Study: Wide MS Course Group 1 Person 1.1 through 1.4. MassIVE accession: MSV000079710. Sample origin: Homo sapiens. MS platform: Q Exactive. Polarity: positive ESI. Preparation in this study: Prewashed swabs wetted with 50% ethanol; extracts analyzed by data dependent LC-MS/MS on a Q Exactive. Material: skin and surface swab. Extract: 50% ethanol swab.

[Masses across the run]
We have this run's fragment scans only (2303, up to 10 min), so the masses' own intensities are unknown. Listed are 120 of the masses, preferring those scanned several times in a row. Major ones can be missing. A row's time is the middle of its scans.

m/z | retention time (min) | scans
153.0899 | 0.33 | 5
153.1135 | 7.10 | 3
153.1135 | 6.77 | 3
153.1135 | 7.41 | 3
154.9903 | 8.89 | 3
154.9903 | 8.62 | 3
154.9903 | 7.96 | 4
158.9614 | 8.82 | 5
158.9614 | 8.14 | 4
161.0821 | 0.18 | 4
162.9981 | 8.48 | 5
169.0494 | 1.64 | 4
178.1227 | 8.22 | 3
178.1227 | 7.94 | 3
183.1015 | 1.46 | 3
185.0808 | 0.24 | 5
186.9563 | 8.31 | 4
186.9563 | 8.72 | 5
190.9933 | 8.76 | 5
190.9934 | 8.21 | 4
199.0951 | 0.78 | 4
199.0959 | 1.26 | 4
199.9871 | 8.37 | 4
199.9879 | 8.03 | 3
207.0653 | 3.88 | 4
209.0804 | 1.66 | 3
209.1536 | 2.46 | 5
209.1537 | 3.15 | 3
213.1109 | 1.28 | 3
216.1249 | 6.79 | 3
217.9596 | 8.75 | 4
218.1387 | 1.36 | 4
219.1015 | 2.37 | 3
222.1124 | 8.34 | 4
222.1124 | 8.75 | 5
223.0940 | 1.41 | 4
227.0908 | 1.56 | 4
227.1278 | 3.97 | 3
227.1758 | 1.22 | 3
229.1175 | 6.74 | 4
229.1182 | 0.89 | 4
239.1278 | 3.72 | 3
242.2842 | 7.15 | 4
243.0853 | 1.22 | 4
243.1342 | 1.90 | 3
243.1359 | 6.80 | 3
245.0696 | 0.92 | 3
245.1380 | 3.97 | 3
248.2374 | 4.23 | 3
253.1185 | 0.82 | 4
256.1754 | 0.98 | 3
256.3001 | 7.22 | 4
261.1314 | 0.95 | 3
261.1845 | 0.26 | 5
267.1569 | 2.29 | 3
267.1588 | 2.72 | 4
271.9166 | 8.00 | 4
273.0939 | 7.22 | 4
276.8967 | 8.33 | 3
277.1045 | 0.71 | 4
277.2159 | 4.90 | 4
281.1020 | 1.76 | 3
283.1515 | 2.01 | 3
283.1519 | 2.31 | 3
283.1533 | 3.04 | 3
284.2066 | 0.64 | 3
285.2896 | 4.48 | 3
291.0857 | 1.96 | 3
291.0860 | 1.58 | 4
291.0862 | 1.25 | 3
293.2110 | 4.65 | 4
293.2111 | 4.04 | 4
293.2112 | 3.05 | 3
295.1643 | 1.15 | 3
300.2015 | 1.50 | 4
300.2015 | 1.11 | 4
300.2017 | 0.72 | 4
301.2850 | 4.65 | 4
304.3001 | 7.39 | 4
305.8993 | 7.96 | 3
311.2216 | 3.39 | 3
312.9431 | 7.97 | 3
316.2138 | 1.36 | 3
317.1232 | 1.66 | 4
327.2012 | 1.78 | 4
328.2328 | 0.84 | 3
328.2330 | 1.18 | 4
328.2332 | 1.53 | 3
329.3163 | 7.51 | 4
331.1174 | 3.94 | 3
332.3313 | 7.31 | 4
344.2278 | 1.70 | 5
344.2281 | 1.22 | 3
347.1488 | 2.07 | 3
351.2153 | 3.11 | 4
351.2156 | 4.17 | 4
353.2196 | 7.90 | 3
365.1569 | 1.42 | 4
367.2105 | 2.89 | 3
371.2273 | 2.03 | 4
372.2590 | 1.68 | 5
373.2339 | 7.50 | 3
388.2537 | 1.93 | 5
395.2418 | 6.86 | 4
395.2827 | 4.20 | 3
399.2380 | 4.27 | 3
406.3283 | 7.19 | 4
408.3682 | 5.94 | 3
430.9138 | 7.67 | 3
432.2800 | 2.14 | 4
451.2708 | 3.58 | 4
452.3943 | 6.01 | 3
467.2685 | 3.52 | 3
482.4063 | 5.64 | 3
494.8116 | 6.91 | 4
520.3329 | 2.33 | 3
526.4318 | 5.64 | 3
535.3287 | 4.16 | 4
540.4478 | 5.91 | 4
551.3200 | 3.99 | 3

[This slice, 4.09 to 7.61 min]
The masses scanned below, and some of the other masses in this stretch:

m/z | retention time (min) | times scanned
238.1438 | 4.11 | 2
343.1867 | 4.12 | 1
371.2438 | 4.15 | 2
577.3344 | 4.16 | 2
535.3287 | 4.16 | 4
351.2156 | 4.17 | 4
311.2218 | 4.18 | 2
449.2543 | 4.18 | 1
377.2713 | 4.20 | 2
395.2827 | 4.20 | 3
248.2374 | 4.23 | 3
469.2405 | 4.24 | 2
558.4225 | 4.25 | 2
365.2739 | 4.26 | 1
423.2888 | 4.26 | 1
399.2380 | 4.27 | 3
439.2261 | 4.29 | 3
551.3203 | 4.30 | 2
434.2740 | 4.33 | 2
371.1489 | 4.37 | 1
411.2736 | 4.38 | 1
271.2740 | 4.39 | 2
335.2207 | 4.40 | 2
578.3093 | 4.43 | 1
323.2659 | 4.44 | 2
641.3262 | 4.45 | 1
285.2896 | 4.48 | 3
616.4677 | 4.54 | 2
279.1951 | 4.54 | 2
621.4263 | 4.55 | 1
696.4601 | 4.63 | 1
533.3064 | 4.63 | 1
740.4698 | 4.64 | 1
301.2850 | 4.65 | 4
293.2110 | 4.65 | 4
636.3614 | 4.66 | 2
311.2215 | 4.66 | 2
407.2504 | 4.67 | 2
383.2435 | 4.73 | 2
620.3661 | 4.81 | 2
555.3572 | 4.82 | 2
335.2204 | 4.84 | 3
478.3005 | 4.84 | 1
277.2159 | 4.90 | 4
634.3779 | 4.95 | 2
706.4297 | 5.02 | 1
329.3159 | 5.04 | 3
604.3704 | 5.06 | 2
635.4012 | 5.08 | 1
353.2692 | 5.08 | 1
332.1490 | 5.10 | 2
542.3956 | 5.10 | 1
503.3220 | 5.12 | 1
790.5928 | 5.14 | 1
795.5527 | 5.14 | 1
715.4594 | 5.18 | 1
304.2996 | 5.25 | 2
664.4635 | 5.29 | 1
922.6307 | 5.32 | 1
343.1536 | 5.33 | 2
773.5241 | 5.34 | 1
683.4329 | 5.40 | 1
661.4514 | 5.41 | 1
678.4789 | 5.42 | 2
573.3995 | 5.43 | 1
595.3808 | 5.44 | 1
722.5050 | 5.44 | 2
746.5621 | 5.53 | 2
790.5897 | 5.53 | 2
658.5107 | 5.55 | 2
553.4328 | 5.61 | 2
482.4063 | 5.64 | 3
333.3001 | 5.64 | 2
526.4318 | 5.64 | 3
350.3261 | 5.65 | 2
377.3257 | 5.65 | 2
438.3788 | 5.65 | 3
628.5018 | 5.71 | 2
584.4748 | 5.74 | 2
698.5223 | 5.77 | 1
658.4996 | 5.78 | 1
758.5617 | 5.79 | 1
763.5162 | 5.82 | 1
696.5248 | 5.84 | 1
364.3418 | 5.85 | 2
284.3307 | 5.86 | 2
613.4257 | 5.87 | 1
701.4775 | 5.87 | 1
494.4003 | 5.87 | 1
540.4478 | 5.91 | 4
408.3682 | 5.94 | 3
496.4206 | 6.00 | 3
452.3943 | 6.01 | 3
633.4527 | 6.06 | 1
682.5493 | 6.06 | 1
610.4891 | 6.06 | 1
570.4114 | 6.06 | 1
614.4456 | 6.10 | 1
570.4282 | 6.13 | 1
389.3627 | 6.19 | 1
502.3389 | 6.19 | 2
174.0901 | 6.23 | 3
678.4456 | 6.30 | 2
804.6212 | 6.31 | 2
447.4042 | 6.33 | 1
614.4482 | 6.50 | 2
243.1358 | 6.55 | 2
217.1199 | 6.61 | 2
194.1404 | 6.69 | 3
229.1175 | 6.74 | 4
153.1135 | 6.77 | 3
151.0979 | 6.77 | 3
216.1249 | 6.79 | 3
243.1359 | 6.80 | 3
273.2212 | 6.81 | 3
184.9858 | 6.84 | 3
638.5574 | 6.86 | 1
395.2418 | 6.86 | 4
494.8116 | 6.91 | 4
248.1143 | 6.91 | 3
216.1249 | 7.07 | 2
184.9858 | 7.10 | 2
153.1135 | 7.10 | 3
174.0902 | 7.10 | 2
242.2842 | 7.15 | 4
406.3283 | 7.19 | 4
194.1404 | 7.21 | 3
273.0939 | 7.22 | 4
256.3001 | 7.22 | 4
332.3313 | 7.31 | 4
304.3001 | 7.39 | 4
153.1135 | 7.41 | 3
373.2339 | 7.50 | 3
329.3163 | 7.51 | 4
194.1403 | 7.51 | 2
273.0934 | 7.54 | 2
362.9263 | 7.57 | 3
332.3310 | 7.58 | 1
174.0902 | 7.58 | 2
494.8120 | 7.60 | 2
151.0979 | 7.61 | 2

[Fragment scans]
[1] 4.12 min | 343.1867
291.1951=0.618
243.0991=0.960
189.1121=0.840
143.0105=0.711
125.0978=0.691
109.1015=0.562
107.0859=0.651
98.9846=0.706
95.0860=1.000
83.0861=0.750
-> Ion C14H32O7P+, likely [M+H]+ of C14H31O7P; structure open. A better scan would help confirm this.
Peaks:
- 243.0991 C8H20O6P+
- 189.1121 C9H17O4+
- 143.0105 C2H8O5P+
- 109.1015 C8H13+
- 107.0859 C8H11+
- 98.9846 H4O4P+
- 95.0860 C7H11+
- 83.0861 C6H11+
Structure candidates for C14H31O7P [M+H]+, most likely first:
- 44% bis(2-butoxyethyl) 2-hydroxyethyl phosphate, CCCCOCCOP(=O)(OCCO)OCCOCCCC
- 3% CCCCOCCOCCOP(=O)(O)OCCOCCCC (in silico)
- 53% none of these

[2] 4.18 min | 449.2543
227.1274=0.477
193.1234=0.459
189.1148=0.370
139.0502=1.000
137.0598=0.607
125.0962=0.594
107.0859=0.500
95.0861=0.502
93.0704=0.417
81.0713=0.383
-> Ion formula probably C20H42NaO7S+. The call may need more than this one scan.
Peaks:
- 227.1274 C12H19O4+
- 193.1234 C12H17O2+
- 137.0598 C8H9O2+
- 125.0962 C8H13O+
- 107.0859 C8H11+
- 95.0861 C7H11+
- 93.0704 C7H9+
Structure candidates for C20H42O7S [M+Na]+, most likely first:
- 25% 2-[2-(2-tetradecoxyethoxy)ethoxy]ethyl hydrogen sulfate, CCCCCCCCCCCCCCOCCOCCOCCOS(=O)(=O)O
- 75% none of these

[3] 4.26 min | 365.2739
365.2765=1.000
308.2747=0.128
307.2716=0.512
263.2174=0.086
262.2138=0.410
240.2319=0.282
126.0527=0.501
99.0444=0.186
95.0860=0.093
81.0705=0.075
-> Fragments with one fitting formula: 99.0444 C5H7O2+, 95.0860 C7H11+, 81.0705 C6H9+.

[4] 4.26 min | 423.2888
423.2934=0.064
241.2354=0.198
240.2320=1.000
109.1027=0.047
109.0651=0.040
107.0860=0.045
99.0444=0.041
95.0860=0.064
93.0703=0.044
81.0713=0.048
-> Tentatively CCCCCCCCCCCC(=O)NCCC[N+](C)(C)CC(O)CS(=O)(=O)[O-] or a related isomer (C20H42N2O5S, [M+H]+). This ion alone may not settle the call.
Peaks:
- 423.2934 C20H43N2O5S+ (precursor)
- 240.2320 C15H30NO+
- 107.0860 C8H11+
- 99.0444 C5H7O2+
- 95.0860 C7H11+
- 93.0703 C7H9+

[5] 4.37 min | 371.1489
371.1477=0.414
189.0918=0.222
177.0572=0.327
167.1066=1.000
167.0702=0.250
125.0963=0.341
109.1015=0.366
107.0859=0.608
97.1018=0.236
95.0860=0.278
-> Fragments with one fitting formula: 125.0963 C8H13O+, 109.1015 C8H13+, 107.0859 C8H11+, 97.1018 C7H13+, 95.0860 C7H11+.

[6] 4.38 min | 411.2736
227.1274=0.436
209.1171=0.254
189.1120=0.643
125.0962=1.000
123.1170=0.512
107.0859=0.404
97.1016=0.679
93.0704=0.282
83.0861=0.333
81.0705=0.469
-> Ion formula probably C23H39O6+.
Peaks:
- 227.1274 C12H19O4+
- 209.1171 C12H17O3+
- 189.1120 C9H17O4+
- 125.0962 C8H13O+
- 123.1170 C9H15+
- 107.0859 C8H11+
- 97.1016 C7H13+
- 93.0704 C7H9+
- 83.0861 C6H11+
- 81.0705 C6H9+

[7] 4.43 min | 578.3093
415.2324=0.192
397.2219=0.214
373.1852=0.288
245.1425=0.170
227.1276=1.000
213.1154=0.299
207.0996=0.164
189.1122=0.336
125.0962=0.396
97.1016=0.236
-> Fragments with one fitting formula: 125.0962 C8H13O+, 97.1016 C7H13+.

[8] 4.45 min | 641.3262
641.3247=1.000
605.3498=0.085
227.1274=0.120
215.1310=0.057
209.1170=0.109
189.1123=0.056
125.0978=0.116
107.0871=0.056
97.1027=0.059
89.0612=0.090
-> Mass differences fit HCl to 605.3498.

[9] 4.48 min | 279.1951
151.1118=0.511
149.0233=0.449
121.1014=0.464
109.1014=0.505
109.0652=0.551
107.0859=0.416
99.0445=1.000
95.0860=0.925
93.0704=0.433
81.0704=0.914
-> Formula candidates: C17H27O3+, score 0.74. If C17H27O3+: assigned product ions: 151.1118 C10H15O+, 121.1014 C9H13+, 109.1014 C8H13+, 109.0652 C7H9O+, 107.0859 C8H11+, 99.0445 C5H7O2+, 95.0860 C7H11+, 93.0704 C7H9+, 81.0704 C6H9+.

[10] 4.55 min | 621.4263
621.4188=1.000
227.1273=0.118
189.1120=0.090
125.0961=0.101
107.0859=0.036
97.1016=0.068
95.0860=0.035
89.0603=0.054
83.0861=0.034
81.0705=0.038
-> Fragments with one fitting formula: 125.0961 C8H13O+, 107.0859 C8H11+, 97.1016 C7H13+, 95.0860 C7H11+, 89.0603 C4H9O2+, 83.0861 C6H11+, 81.0705 C6H9+.

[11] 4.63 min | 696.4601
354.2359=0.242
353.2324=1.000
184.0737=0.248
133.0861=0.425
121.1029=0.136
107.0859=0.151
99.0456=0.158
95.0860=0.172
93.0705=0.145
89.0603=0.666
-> Ion formula probably C38H67NO8P+. Class: Glycerophospholipids.
Peaks:
- 353.2324 C20H33O5+
- 184.0737 C5H15NO4P+
- 107.0859 C8H11+
- 95.0860 C7H11+
- 93.0705 C7H9+

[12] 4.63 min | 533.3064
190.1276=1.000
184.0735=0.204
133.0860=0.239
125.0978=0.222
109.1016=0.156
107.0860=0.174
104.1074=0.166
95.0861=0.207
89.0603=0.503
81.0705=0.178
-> Fragments with one fitting formula: 109.1016 C8H13+, 107.0860 C8H11+, 104.1074 C5H14NO+, 95.0861 C7H11+, 89.0603 C4H9O2+, 81.0705 C6H9+.

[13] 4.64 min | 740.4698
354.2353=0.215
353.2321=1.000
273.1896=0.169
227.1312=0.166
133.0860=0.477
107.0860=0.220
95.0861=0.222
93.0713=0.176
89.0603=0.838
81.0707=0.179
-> Fragments with one fitting formula: 107.0860 C8H11+, 95.0861 C7H11+, 89.0603 C4H9O2+, 81.0707 C6H9+.

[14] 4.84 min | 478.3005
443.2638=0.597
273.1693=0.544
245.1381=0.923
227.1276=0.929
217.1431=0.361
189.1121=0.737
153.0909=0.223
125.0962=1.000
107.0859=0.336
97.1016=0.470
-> Ion C23H44NO9+, likely [M+NH4]+ of C23H40O9; structure open.
Peaks:
- 443.2638 C23H39O8+ (loss of H2O + NH3)
- 273.1693 C14H25O5+
- 245.1381 C12H21O5+
- 227.1276 C12H19O4+
- 217.1431 C11H21O4+
- 189.1121 C9H17O4+
- 153.0909 C9H13O2+
- 125.0962 C8H13O+
- 107.0859 C8H11+
- 97.1016 C7H13+

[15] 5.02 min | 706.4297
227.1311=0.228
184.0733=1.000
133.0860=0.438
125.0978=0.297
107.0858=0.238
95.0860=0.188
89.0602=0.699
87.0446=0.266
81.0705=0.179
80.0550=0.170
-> Fragments with one fitting formula: 107.0858 C8H11+, 95.0860 C7H11+, 89.0602 C4H9O2+, 87.0446 C4H7O2+, 81.0705 C6H9+. Formula candidates: C35H65NO11P+, score 0.11.

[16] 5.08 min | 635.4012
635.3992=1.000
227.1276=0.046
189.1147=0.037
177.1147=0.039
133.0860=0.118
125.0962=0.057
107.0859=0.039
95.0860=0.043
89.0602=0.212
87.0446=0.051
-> Fragments with one fitting formula: 125.0962 C8H13O+, 107.0859 C8H11+, 95.0860 C7H11+, 89.0602 C4H9O2+, 87.0446 C4H7O2+.

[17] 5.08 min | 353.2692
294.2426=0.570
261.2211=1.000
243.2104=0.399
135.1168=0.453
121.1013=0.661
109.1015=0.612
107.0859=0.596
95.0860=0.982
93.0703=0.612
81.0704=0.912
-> Tentatively the lipid MG 18:3 (C21H36O4, [M+H]+).
Peaks:
- 261.2211 C18H29O+ (loss of C3H8O3)
- 243.2104 C18H27+
- 135.1168 C10H15+
- 121.1013 C9H13+
- 109.1015 C8H13+
- 107.0859 C8H11+
- 95.0860 C7H11+
- 93.0703 C7H9+
- 81.0704 C6H9+

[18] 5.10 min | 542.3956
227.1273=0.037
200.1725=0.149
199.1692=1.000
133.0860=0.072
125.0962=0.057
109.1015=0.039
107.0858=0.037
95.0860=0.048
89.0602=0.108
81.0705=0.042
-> Fragments with one fitting formula: 125.0962 C8H13O+, 89.0602 C4H9O2+. Formula candidates: C32H52N3O4+, score 0.33.

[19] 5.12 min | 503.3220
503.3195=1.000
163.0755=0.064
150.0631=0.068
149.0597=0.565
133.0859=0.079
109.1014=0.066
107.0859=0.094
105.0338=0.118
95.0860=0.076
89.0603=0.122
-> Fragments with one fitting formula: 109.1014 C8H13+, 107.0859 C8H11+, 95.0860 C7H11+, 89.0603 C4H9O2+.

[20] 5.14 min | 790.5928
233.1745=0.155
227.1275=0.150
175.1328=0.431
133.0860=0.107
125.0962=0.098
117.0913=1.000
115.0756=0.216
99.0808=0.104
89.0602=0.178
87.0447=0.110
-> Tentatively CC(O)COC(C)COC(C)COC(C)COC(C)COC(C)COC(C)COC(C)COC(C)COC(C)COC(C)COC(C)COC(C)CO (C39H80O14, [M+NH4]+). A better scan would help confirm this.
Peaks:
- 233.1745 C12H25O4+
- 227.1275 C12H19O4+
- 175.1328 C9H19O3+
- 125.0962 C8H13O+
- 117.0913 C6H13O2+
- 115.0756 C6H11O2+
- 99.0808 C6H11O+
- 89.0602 C4H9O2+
- 87.0447 C4H7O2+
Structure candidates for C39H80O14 [M+NH4]+, most likely first:
- 55% CC(O)COC(C)COC(C)COC(C)COC(C)COC(C)COC(C)COC(C)COC(C)COC(C)COC(C)COC(C)COC(C)CO
- 45% none of these

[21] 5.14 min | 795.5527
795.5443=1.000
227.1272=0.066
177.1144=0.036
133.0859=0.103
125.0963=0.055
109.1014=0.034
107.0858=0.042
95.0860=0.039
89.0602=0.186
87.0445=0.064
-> Fragments with one fitting formula: 125.0963 C8H13O+, 109.1014 C8H13+, 107.0858 C8H11+, 95.0860 C7H11+, 89.0602 C4H9O2+, 87.0445 C4H7O2+.

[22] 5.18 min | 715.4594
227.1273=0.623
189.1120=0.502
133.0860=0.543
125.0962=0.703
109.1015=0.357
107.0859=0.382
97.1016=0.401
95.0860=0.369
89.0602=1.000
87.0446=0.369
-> Fragments with one fitting formula: 125.0962 C8H13O+, 109.1015 C8H13+, 107.0859 C8H11+, 97.1016 C7H13+, 95.0860 C7H11+, 89.0602 C4H9O2+, 87.0446 C4H7O2+.

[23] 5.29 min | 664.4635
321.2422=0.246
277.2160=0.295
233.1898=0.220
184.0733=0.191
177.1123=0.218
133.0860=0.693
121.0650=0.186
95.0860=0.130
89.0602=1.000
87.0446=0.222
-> Ion C34H66NO11+, likely [M+NH4]+ of C34H62O11; structure open.
Peaks:
- 321.2422 C20H33O3+
- 277.2160 C18H29O2+
- 233.1898 C16H25O+
- 177.1123 C8H17O4+
- 121.0650 C8H9O+
- 95.0860 C7H11+
- 89.0602 C4H9O2+
- 87.0446 C4H7O2+
Structure candidates for C34H62O11 [M+NH4]+, most likely first:
- 28% Oxtoxynol-10, CC(C)(C)CC(C)(C)c1ccc(OCCOCCOCCOCCOCCOCCOCCOCCOCCOCCO)cc1
- 10% CCCCCCCCc1ccc(OCCOCCOCCOCCOCCOCCOCCOCCOCCOCCO)cc1
- 62% none of these

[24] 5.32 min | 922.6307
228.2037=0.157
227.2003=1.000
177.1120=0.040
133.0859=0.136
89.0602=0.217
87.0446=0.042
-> Tentatively CCCCCCCCCCCC(=O)OCCOCCOCCOCCOCCOCCOCCOCCOCCOCCOCCOCCOCCOCCOCCOCCO or a related isomer (C44H88O18, [M+NH4]+). Class: Fatty Acyls.
Peaks:
- 227.2003 C14H27O2+
- 177.1120 C8H17O4+
- 89.0602 C4H9O2+
- 87.0446 C4H7O2+

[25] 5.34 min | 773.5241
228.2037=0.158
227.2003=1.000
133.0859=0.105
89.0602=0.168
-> Likely CCCCCCCCCCCC(=O)OCCOCCOCCOCCOCCOCCOCCOCCOCCOCCOCCOCCOCCO or a close isomer (C38H76O15, [M+H]+). Class: Fatty Acyls.
Peaks:
- 227.2003 C14H27O2+
- 89.0602 C4H9O2+

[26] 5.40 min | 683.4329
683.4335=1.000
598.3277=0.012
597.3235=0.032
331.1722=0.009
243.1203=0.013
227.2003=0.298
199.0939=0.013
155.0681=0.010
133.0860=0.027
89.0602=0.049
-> Tentatively CCCCCCCCCc1ccc(OCCOCCOCCOCCOCCOCCOCCOCCOCCOCCO)cc1 or a related isomer (C35H64O11, [M+Na]+). This ion alone may not settle the call.
Peaks:
- 683.4335 C35H64NaO11+ (precursor)
- 597.3235 C29H50NaO11+ (loss of C6H14)
- 243.1203 C10H20NaO5+
- 227.2003 C14H27O2+
- 199.0939 C8H16NaO4+
- 89.0602 C4H9O2+

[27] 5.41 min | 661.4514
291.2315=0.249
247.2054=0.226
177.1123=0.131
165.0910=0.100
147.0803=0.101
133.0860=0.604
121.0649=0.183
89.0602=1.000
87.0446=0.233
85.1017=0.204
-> Elutes with scan 26, and together they fit one molecule, C35H64O11, as [M+Na]+ there and [M+H]+ here. Tentatively CCCCCCCCCc1ccc(OCCOCCOCCOCCOCCOCCOCCOCCOCCOCCO)cc1 or a related isomer (C35H64O11, [M+H]+). Class: Phenol ethers.
Peaks:
- 291.2315 C19H31O2+
- 247.2054 C17H27O+
- 177.1123 C8H17O4+
- 165.0910 C10H13O2+
- 147.0803 C10H11O+
- 121.0649 C8H9O+
- 89.0602 C4H9O2+
- 87.0446 C4H7O2+
- 85.1017 C6H13+
Structure candidates for C35H64O11 [M+H]+, most likely first:
- 28% CCCCCCCCCc1ccc(OCCOCCOCCOCCOCCOCCOCCOCCOCCOCCO)cc1
- 7% CC(C)C(C)CC(C)(C)c1ccc(OCCOCCOCCOCCOCCOCCOCCOCCOCCOCCO)cc1
- 3% CCCCCCC(C)(C)c1ccc(OCCOCCOCCOCCOCCOCCOCCOCCOCCOCCO)cc1
- 3% CCC(C)CCC(CC)c1ccc(OCCOCCOCCOCCOCCOCCOCCOCCOCCOCCO)cc1
- 3% CC(C)CCCCCCc1ccc(OCCOCCOCCOCCOCCOCCOCCOCCOCCOCCO)cc1
- 56% none of these

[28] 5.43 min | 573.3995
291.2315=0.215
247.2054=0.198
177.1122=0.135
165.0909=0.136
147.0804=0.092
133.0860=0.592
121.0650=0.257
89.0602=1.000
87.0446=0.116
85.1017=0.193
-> Tentatively CCCCCCCCCc1ccc(OCCOCCOCCOCCOCCOCCOCCOCCO)cc1 or a related isomer (C31H56O9, [M+H]+). Class: Phenol ethers.
Peaks:
- 291.2315 C19H31O2+
- 247.2054 C17H27O+
- 165.0909 C10H13O2+
- 147.0804 C10H11O+
- 121.0650 C8H9O+
- 87.0446 C4H7O2+
- 85.1017 C6H13+
Structure candidates for C31H56O9 [M+H]+, most likely first:
- 25% CCCCCCCCCc1ccc(OCCOCCOCCOCCOCCOCCOCCOCCO)cc1
- 6% CCCCCCC(C)(C)c1ccc(OCCOCCOCCOCCOCCOCCOCCOCCO)cc1
- 3% CCC(C)CCC(CC)c1ccc(OCCOCCOCCOCCOCCOCCOCCOCCO)cc1
- 66% none of these

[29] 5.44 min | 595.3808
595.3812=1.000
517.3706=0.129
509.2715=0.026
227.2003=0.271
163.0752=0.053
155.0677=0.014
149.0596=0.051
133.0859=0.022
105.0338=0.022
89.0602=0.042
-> Comes out with scan 28, and the two masses fit one molecule, C31H56O9, as [M+H]+ there and [M+Na]+ here. That would make the ion C31H56NaO9+.
Peaks:
- 595.3812 C31H56NaO9+ (precursor)
- 509.2715 C25H42NaO9+ (loss of C6H14)
- 227.2003 C14H27O2+
- 163.0752 C10H11O2+
- 155.0677 C6H12NaO3+
- 149.0596 C9H9O2+
- 105.0338 C7H5O+
Structure candidates for C31H56O9 [M+Na]+, most likely first:
- 12% CCCCCCC(C)(C)c1ccc(OCCOCCOCCOCCOCCOCCOCCOCCO)cc1
- 88% none of these

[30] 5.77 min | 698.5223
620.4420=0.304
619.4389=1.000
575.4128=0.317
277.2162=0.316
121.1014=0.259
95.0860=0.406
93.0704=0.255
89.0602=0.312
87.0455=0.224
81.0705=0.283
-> Ion formula probably C36H74NO11+. The selected precursor is its M+2 isotope peak.

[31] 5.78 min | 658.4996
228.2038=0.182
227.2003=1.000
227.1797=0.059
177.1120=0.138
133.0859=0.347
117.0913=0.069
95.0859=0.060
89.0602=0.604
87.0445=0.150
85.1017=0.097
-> Fragments with one fitting formula: 117.0913 C6H13O2+, 95.0859 C7H11+, 89.0602 C4H9O2+, 87.0445 C4H7O2+, 85.1017 C6H13+. Formula candidates: C35H68N3O8+, score 0.39.

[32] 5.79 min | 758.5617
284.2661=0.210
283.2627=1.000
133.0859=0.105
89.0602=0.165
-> Likely CCCCCCCCCCCCCCCC(=O)OCCOCCOCCOCCOCCOCCOCCOCCOCCOCCOCCO or a close isomer (C38H76O13, [M+NH4]+). Class: Fatty Acyls.
Peaks:
- 283.2627 C18H35O2+
- 89.0602 C4H9O2+

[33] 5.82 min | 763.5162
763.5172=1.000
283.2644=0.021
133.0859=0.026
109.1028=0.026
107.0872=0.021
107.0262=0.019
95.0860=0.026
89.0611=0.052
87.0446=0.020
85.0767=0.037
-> Appears at about the same time as scan 32, and together they fit one molecule, C38H76O13, as [M+NH4]+ there and [M+Na]+ here. The ion is then C38H76NaO13+.

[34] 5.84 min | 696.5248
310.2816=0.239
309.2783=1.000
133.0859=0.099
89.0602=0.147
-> Tentatively CCCCCCCCC=CCCCCCCCC(=O)OCCOCCOCCOCCOCCOCCOCCOCCOCCO or a related isomer (C36H70O11, [M+NH4]+). Class: Fatty Acyls.
Peaks:
- 309.2783 C20H37O2+
- 89.0602 C4H9O2+

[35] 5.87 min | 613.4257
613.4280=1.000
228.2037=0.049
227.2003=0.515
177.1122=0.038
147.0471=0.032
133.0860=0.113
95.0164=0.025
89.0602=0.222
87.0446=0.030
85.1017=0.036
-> Ion C32H62NaO9+, likely [M+Na]+ of C32H62O9; structure open. This ion alone may not settle the call.
Peaks:
- 613.4280 C32H62NaO9+ (precursor)
- 227.2003 C14H27O2+
- 87.0446 C4H7O2+
- 85.1017 C6H13+

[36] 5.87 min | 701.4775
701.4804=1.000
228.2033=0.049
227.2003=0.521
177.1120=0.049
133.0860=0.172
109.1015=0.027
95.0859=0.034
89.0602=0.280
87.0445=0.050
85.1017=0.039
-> Appears at about the same time as scan 34, and together they fit one molecule, C36H70O11, as [M+NH4]+ there and [M+Na]+ here. The ion is then C36H70NaO11+.
Peaks:
- 701.4804 C36H70NaO11+ (precursor)
- 227.2003 C14H27O2+
- 177.1120 C8H17O4+
- 109.1015 C8H13+
- 95.0859 C7H11+
- 89.0602 C4H9O2+
- 87.0445 C4H7O2+
- 85.1017 C6H13+

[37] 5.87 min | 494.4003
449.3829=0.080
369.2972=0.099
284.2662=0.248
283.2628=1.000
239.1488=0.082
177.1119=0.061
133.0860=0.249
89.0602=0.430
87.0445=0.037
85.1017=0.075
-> Fragments with one fitting formula: 89.0602 C4H9O2+, 85.1017 C6H13+.

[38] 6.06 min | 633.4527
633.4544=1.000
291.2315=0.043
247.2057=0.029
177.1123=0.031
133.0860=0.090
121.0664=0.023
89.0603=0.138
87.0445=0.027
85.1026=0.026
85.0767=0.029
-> Ion C32H66NaO10+, likely [M+Na]+ of C32H66O10; structure open. Class: Organooxygen compounds. This ion alone may not settle the call.
Peaks:
- 633.4544 C32H66NaO10+ (precursor)
- 291.2315 C19H31O2+
- 247.2057 C17H27O+
- 177.1123 C8H17O4+
- 89.0603 C4H9O2+
- 87.0445 C4H7O2+

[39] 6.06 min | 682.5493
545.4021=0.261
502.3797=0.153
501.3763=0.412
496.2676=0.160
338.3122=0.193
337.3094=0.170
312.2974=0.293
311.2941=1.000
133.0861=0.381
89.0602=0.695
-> Fragments with one fitting formula: 89.0602 C4H9O2+.

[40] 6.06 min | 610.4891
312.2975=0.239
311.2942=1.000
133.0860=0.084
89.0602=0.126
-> Tentatively CCCCCCCCCCCCCCCCCC(=O)OCCOCCOCCOCCOCCOCCOCCO or a related isomer (C32H64O9, [M+NH4]+). Class: Fatty Acyls.
Peaks:
- 311.2942 C20H39O2+

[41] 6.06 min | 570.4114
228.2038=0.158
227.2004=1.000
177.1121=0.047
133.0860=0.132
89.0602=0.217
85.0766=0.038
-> Fragments with one fitting formula: 89.0602 C4H9O2+. Formula candidates: C30H56N3O7+, score 0.10.

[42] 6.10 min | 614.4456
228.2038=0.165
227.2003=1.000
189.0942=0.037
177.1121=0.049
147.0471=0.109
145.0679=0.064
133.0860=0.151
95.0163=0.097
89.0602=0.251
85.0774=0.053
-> Tentatively CCCCCCCCCCCC(=O)OCCOCCOCCOCCOCCOCCOCCOCCOCCO or a related isomer (C30H60O11, [M+NH4]+). Class: Fatty Acyls.
Peaks:
- 227.2003 C14H27O2+
- 177.1121 C8H17O4+
- 89.0602 C4H9O2+
Structure candidates for C30H60O11 [M+NH4]+, most likely first:
- 35% CCCCCCCCCCCC(=O)OCCOCCOCCOCCOCCOCCOCCOCCOCCO
- 65% none of these

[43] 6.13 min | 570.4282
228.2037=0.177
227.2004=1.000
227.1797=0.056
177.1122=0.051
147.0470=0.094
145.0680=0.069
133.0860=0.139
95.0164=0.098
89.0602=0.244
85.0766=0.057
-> Fragments with one fitting formula: 89.0602 C4H9O2+, 85.0766 C4H9N2+.

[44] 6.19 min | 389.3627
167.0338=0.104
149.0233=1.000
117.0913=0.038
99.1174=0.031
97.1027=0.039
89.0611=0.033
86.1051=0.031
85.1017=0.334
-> Ion C23H49O4+, likely [M+H]+ of C23H48O4; structure open.

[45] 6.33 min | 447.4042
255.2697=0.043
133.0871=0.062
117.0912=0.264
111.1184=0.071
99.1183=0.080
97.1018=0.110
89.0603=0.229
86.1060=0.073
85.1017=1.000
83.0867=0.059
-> Ion C26H55O5+, likely [M+H]+ of C26H54O5; structure open. A better scan would help confirm this.
Peaks:
- 117.0912 C6H13O2+
- 97.1018 C7H13+
- 85.1017 C6H13+
Structure candidates for C26H54O5 [M+H]+, most likely first:
- 40% 2-[2-[2-(2-octadecoxyethoxy)ethoxy]ethoxy]ethanol, CCCCCCCCCCCCCCCCCCOCCOCCOCCOCCO
- 60% none of these

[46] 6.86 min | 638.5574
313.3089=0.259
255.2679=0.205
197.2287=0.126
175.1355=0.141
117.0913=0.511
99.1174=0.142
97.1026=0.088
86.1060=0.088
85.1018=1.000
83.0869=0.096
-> Ion C35H76NO8+, likely [M+NH4]+ of C35H72O8; structure open.
Peaks:
- 313.3089 C20H41O2+
- 255.2679 C17H35O+
- 175.1355 C12H17N+•
- 117.0913 C6H13O2+
- 99.1174 C7H15+
- 85.1018 C6H13+
Structure candidates for C35H72O8 [M+NH4]+, most likely first:
- 18% CCCCCCCCCCCCCCOCC(C)OCC(C)OCC(C)OCC(C)OCC(C)OCC(C)OCC(C)O (in silico)
- 82% none of these

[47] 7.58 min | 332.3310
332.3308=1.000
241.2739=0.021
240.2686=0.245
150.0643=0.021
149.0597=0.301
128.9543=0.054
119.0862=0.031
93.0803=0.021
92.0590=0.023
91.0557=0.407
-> Ion formula probably C23H42N+. The call may need more than this one scan.

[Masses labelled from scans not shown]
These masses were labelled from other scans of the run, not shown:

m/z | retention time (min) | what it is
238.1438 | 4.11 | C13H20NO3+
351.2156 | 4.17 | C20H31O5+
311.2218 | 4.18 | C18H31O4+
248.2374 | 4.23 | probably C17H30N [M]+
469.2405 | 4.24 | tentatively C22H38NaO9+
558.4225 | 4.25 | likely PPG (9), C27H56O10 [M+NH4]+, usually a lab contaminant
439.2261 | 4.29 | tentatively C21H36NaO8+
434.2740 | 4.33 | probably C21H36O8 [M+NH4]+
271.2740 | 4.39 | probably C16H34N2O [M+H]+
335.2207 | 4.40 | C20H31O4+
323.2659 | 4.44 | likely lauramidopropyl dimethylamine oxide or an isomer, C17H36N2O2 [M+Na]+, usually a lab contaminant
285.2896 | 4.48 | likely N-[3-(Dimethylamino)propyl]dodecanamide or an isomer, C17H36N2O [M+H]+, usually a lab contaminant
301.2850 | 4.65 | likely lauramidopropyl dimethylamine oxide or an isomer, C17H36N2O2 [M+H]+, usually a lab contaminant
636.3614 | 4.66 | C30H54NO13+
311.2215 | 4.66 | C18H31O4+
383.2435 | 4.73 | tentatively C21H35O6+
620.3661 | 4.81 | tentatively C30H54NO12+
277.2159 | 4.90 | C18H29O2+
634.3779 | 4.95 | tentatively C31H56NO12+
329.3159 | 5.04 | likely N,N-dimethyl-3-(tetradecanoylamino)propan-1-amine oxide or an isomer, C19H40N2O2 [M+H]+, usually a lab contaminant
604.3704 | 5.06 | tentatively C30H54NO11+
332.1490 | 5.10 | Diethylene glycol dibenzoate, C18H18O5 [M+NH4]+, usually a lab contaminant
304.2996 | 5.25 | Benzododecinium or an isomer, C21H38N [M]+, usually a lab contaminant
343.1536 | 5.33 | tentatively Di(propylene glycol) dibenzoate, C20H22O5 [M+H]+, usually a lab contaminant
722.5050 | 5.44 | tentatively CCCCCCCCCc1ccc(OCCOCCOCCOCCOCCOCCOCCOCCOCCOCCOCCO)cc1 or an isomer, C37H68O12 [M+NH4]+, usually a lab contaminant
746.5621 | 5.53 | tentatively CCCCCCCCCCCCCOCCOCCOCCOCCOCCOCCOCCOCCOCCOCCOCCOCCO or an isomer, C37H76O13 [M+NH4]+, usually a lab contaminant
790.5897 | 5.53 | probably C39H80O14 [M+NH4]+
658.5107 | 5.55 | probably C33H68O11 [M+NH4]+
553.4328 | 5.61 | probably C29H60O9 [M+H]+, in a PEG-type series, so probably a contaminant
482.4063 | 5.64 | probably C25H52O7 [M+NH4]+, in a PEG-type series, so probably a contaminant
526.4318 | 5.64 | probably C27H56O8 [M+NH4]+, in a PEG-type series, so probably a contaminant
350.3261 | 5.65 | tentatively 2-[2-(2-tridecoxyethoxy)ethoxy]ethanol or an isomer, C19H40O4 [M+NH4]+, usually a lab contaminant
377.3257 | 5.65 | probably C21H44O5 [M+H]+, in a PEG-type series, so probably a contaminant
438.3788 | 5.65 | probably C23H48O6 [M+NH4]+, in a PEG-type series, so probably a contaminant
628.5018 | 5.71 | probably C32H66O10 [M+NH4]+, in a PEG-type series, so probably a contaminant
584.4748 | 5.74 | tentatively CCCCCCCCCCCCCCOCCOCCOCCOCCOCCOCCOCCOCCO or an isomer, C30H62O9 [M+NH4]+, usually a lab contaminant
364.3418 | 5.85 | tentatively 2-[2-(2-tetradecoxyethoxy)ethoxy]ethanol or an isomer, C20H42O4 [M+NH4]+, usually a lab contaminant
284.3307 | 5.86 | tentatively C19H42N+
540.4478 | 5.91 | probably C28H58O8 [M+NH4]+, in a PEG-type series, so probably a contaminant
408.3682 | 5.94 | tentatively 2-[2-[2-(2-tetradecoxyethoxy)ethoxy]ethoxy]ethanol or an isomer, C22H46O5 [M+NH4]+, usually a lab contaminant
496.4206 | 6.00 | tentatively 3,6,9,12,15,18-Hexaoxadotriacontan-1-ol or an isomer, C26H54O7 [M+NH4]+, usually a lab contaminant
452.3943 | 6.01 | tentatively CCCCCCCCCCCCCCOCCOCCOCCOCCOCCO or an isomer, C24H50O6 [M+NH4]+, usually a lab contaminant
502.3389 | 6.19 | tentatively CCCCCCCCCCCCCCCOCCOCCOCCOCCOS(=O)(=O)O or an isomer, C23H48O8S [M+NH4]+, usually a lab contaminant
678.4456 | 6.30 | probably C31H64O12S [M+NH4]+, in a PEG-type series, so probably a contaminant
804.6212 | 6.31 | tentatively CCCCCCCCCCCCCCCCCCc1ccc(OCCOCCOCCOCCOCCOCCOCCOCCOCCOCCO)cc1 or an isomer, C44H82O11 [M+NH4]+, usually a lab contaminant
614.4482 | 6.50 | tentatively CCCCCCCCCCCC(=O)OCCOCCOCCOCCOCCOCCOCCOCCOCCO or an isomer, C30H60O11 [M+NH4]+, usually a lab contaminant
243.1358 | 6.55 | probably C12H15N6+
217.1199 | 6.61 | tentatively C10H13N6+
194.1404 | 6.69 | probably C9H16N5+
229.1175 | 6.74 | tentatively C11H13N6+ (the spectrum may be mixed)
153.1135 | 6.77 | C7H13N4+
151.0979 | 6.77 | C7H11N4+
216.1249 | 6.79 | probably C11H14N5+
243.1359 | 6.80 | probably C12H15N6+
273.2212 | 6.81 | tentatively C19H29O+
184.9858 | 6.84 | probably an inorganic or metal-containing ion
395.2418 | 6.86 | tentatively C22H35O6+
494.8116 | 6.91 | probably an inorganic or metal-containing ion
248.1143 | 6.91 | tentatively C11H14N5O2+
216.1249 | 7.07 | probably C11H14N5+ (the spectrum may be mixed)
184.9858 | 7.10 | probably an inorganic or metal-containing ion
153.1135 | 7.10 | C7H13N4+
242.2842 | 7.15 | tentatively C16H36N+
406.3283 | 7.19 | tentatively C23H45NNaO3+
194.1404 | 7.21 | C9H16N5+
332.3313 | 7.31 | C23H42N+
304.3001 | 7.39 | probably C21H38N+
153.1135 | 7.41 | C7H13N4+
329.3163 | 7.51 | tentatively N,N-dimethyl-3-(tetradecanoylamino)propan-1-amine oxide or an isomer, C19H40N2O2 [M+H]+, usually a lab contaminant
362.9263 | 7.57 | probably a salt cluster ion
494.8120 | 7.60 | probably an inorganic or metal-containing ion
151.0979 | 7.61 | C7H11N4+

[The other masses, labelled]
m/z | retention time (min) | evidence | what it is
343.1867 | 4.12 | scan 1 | probably C14H31O7P [M+H]+
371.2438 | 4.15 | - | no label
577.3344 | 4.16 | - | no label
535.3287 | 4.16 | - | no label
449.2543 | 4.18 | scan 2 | tentatively C20H42NaO7S+
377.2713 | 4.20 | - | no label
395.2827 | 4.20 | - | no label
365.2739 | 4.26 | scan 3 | no label
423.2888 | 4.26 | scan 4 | tentatively CCCCCCCCCCCC(=O)NCCC[N+](C)(C)CC(O)CS(=O)(=O)[O-] or an isomer, C20H42N2O5S [M+H]+, usually a lab contaminant
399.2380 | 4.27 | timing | probably [M+H-H2O]+ of the molecule that gives 434.2740 (C21H36O8)
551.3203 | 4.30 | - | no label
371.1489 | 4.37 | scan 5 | no label
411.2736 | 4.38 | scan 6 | tentatively C23H39O6+
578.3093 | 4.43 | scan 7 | no label
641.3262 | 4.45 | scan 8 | no label
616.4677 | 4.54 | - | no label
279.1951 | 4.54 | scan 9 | no label
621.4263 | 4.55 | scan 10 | no label
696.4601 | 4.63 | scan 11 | tentatively C38H67NO8P+
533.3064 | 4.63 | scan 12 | no label
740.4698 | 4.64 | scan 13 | no label
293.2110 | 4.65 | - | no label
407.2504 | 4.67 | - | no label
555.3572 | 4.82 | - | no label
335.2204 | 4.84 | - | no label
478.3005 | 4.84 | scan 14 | probably C23H40O9 [M+NH4]+
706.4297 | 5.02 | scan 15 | no label
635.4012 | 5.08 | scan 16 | no label
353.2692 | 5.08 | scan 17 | tentatively MG 18:3, C21H36O4 [M+H]+
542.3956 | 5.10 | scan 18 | no label
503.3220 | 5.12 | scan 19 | no label
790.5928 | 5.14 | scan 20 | tentatively CC(O)COC(C)COC(C)COC(C)COC(C)COC(C)COC(C)COC(C)COC(C)COC(C)COC(C)COC(C)COC(C)CO, C39H80O14 [M+NH4]+, usually a lab contaminant
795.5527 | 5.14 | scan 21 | no label
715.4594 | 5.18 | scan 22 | no label
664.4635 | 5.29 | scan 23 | probably C34H62O11 [M+NH4]+
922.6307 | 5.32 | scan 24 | tentatively CCCCCCCCCCCC(=O)OCCOCCOCCOCCOCCOCCOCCOCCOCCOCCOCCOCCOCCOCCOCCOCCO or an isomer, C44H88O18 [M+NH4]+, usually a lab contaminant
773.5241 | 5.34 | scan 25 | likely CCCCCCCCCCCC(=O)OCCOCCOCCOCCOCCOCCOCCOCCOCCOCCOCCOCCOCCO or an isomer, C38H76O15 [M+H]+, usually a lab contaminant
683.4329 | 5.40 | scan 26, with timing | probably [M+Na]+ of the molecule that gives 661.4514 (C35H64O11), usually a lab contaminant
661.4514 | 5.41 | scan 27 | tentatively CCCCCCCCCc1ccc(OCCOCCOCCOCCOCCOCCOCCOCCOCCOCCO)cc1 or an isomer, C35H64O11 [M+H]+, usually a lab contaminant
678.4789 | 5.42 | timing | probably [M+NH4]+ of the molecule that gives 661.4514 (C35H64O11), usually a lab contaminant
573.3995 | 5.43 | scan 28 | tentatively CCCCCCCCCc1ccc(OCCOCCOCCOCCOCCOCCOCCOCCO)cc1 or an isomer, C31H56O9 [M+H]+, usually a lab contaminant
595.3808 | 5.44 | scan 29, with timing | probably [M+Na]+ of the molecule that gives 573.3995 (tentatively CCCCCCCCCc1ccc(OCCOCCOCCOCCOCCOCCOCCOCCO)cc1 or an isomer), usually a lab contaminant
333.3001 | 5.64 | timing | probably [M+H]+ of the molecule that gives 350.3261 (tentatively 2-[2-(2-tridecoxyethoxy)ethoxy]ethanol or an isomer), usually a lab contaminant
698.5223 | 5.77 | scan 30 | perhaps an isotope peak of C36H74NO11+
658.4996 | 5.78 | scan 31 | no label
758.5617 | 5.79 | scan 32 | likely CCCCCCCCCCCCCCCC(=O)OCCOCCOCCOCCOCCOCCOCCOCCOCCOCCOCCO or an isomer, C38H76O13 [M+NH4]+, usually a lab contaminant
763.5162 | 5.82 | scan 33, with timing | probably [M+Na]+ of the molecule that gives 758.5617 (C38H76O13), usually a lab contaminant
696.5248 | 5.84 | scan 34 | tentatively CCCCCCCCC=CCCCCCCCC(=O)OCCOCCOCCOCCOCCOCCOCCOCCOCCO or an isomer, C36H70O11 [M+NH4]+, usually a lab contaminant
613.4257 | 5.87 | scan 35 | probably C32H62O9 [M+Na]+
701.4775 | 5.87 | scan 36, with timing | probably [M+Na]+ of the molecule that gives 696.5248 (C36H70O11), usually a lab contaminant
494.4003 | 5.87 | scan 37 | no label
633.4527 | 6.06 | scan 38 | probably C32H66O10 [M+Na]+
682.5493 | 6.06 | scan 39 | no label
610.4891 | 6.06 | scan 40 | tentatively CCCCCCCCCCCCCCCCCC(=O)OCCOCCOCCOCCOCCOCCOCCO or an isomer, C32H64O9 [M+NH4]+, usually a lab contaminant
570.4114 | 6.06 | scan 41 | no label
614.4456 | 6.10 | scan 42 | tentatively CCCCCCCCCCCC(=O)OCCOCCOCCOCCOCCOCCOCCOCCOCCO or an isomer, C30H60O11 [M+NH4]+, usually a lab contaminant
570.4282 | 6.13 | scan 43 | no label
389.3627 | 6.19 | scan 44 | probably C23H48O4 [M+H]+
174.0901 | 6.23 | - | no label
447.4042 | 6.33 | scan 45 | probably C26H54O5 [M+H]+
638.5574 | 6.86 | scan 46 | probably C35H72O8 [M+NH4]+
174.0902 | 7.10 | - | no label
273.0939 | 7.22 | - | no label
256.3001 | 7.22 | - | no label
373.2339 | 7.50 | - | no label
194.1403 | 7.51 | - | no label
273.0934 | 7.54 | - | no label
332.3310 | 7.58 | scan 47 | tentatively C23H42N+
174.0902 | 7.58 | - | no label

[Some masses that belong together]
- At 4.33 min, 2 masses probably come from one molecule, C21H36O8: 434.2740 [M+NH4]+ and 399.2380 [M+H-H2O]+.
- At 5.41 min, 3 masses probably come from one molecule, tentatively CCCCCCCCCc1ccc(OCCOCCOCCOCCOCCOCCOCCOCCOCCOCCO)cc1 or an isomer (C35H64O11), usually a lab contaminant: 661.4514 [M+H]+, 683.4329 [M+Na]+ and 678.4789 [M+NH4]+.
- At 5.43 min, 2 masses probably come from one molecule, tentatively CCCCCCCCCc1ccc(OCCOCCOCCOCCOCCOCCOCCOCCO)cc1 or an isomer (C31H56O9), usually a lab contaminant: 573.3995 [M+H]+ and 595.3808 [M+Na]+.
- At 5.65 min, 2 masses probably come from one molecule, tentatively 2-[2-(2-tridecoxyethoxy)ethoxy]ethanol or an isomer (C19H40O4), usually a lab contaminant: 350.3261 [M+NH4]+ and 333.3001 [M+H]+.
- At 5.79 min, 2 masses probably come from one molecule, likely CCCCCCCCCCCCCCCC(=O)OCCOCCOCCOCCOCCOCCOCCOCCOCCOCCOCCO or an isomer (C38H76O13), usually a lab contaminant: 758.5617 [M+NH4]+ and 763.5162 [M+Na]+.
- At 5.84 min, 2 masses probably come from one molecule, tentatively CCCCCCCCC=CCCCCCCCC(=O)OCCOCCOCCOCCOCCOCCOCCOCCOCCO or an isomer (C36H70O11), usually a lab contaminant: 696.5248 [M+NH4]+ and 701.4775 [M+Na]+.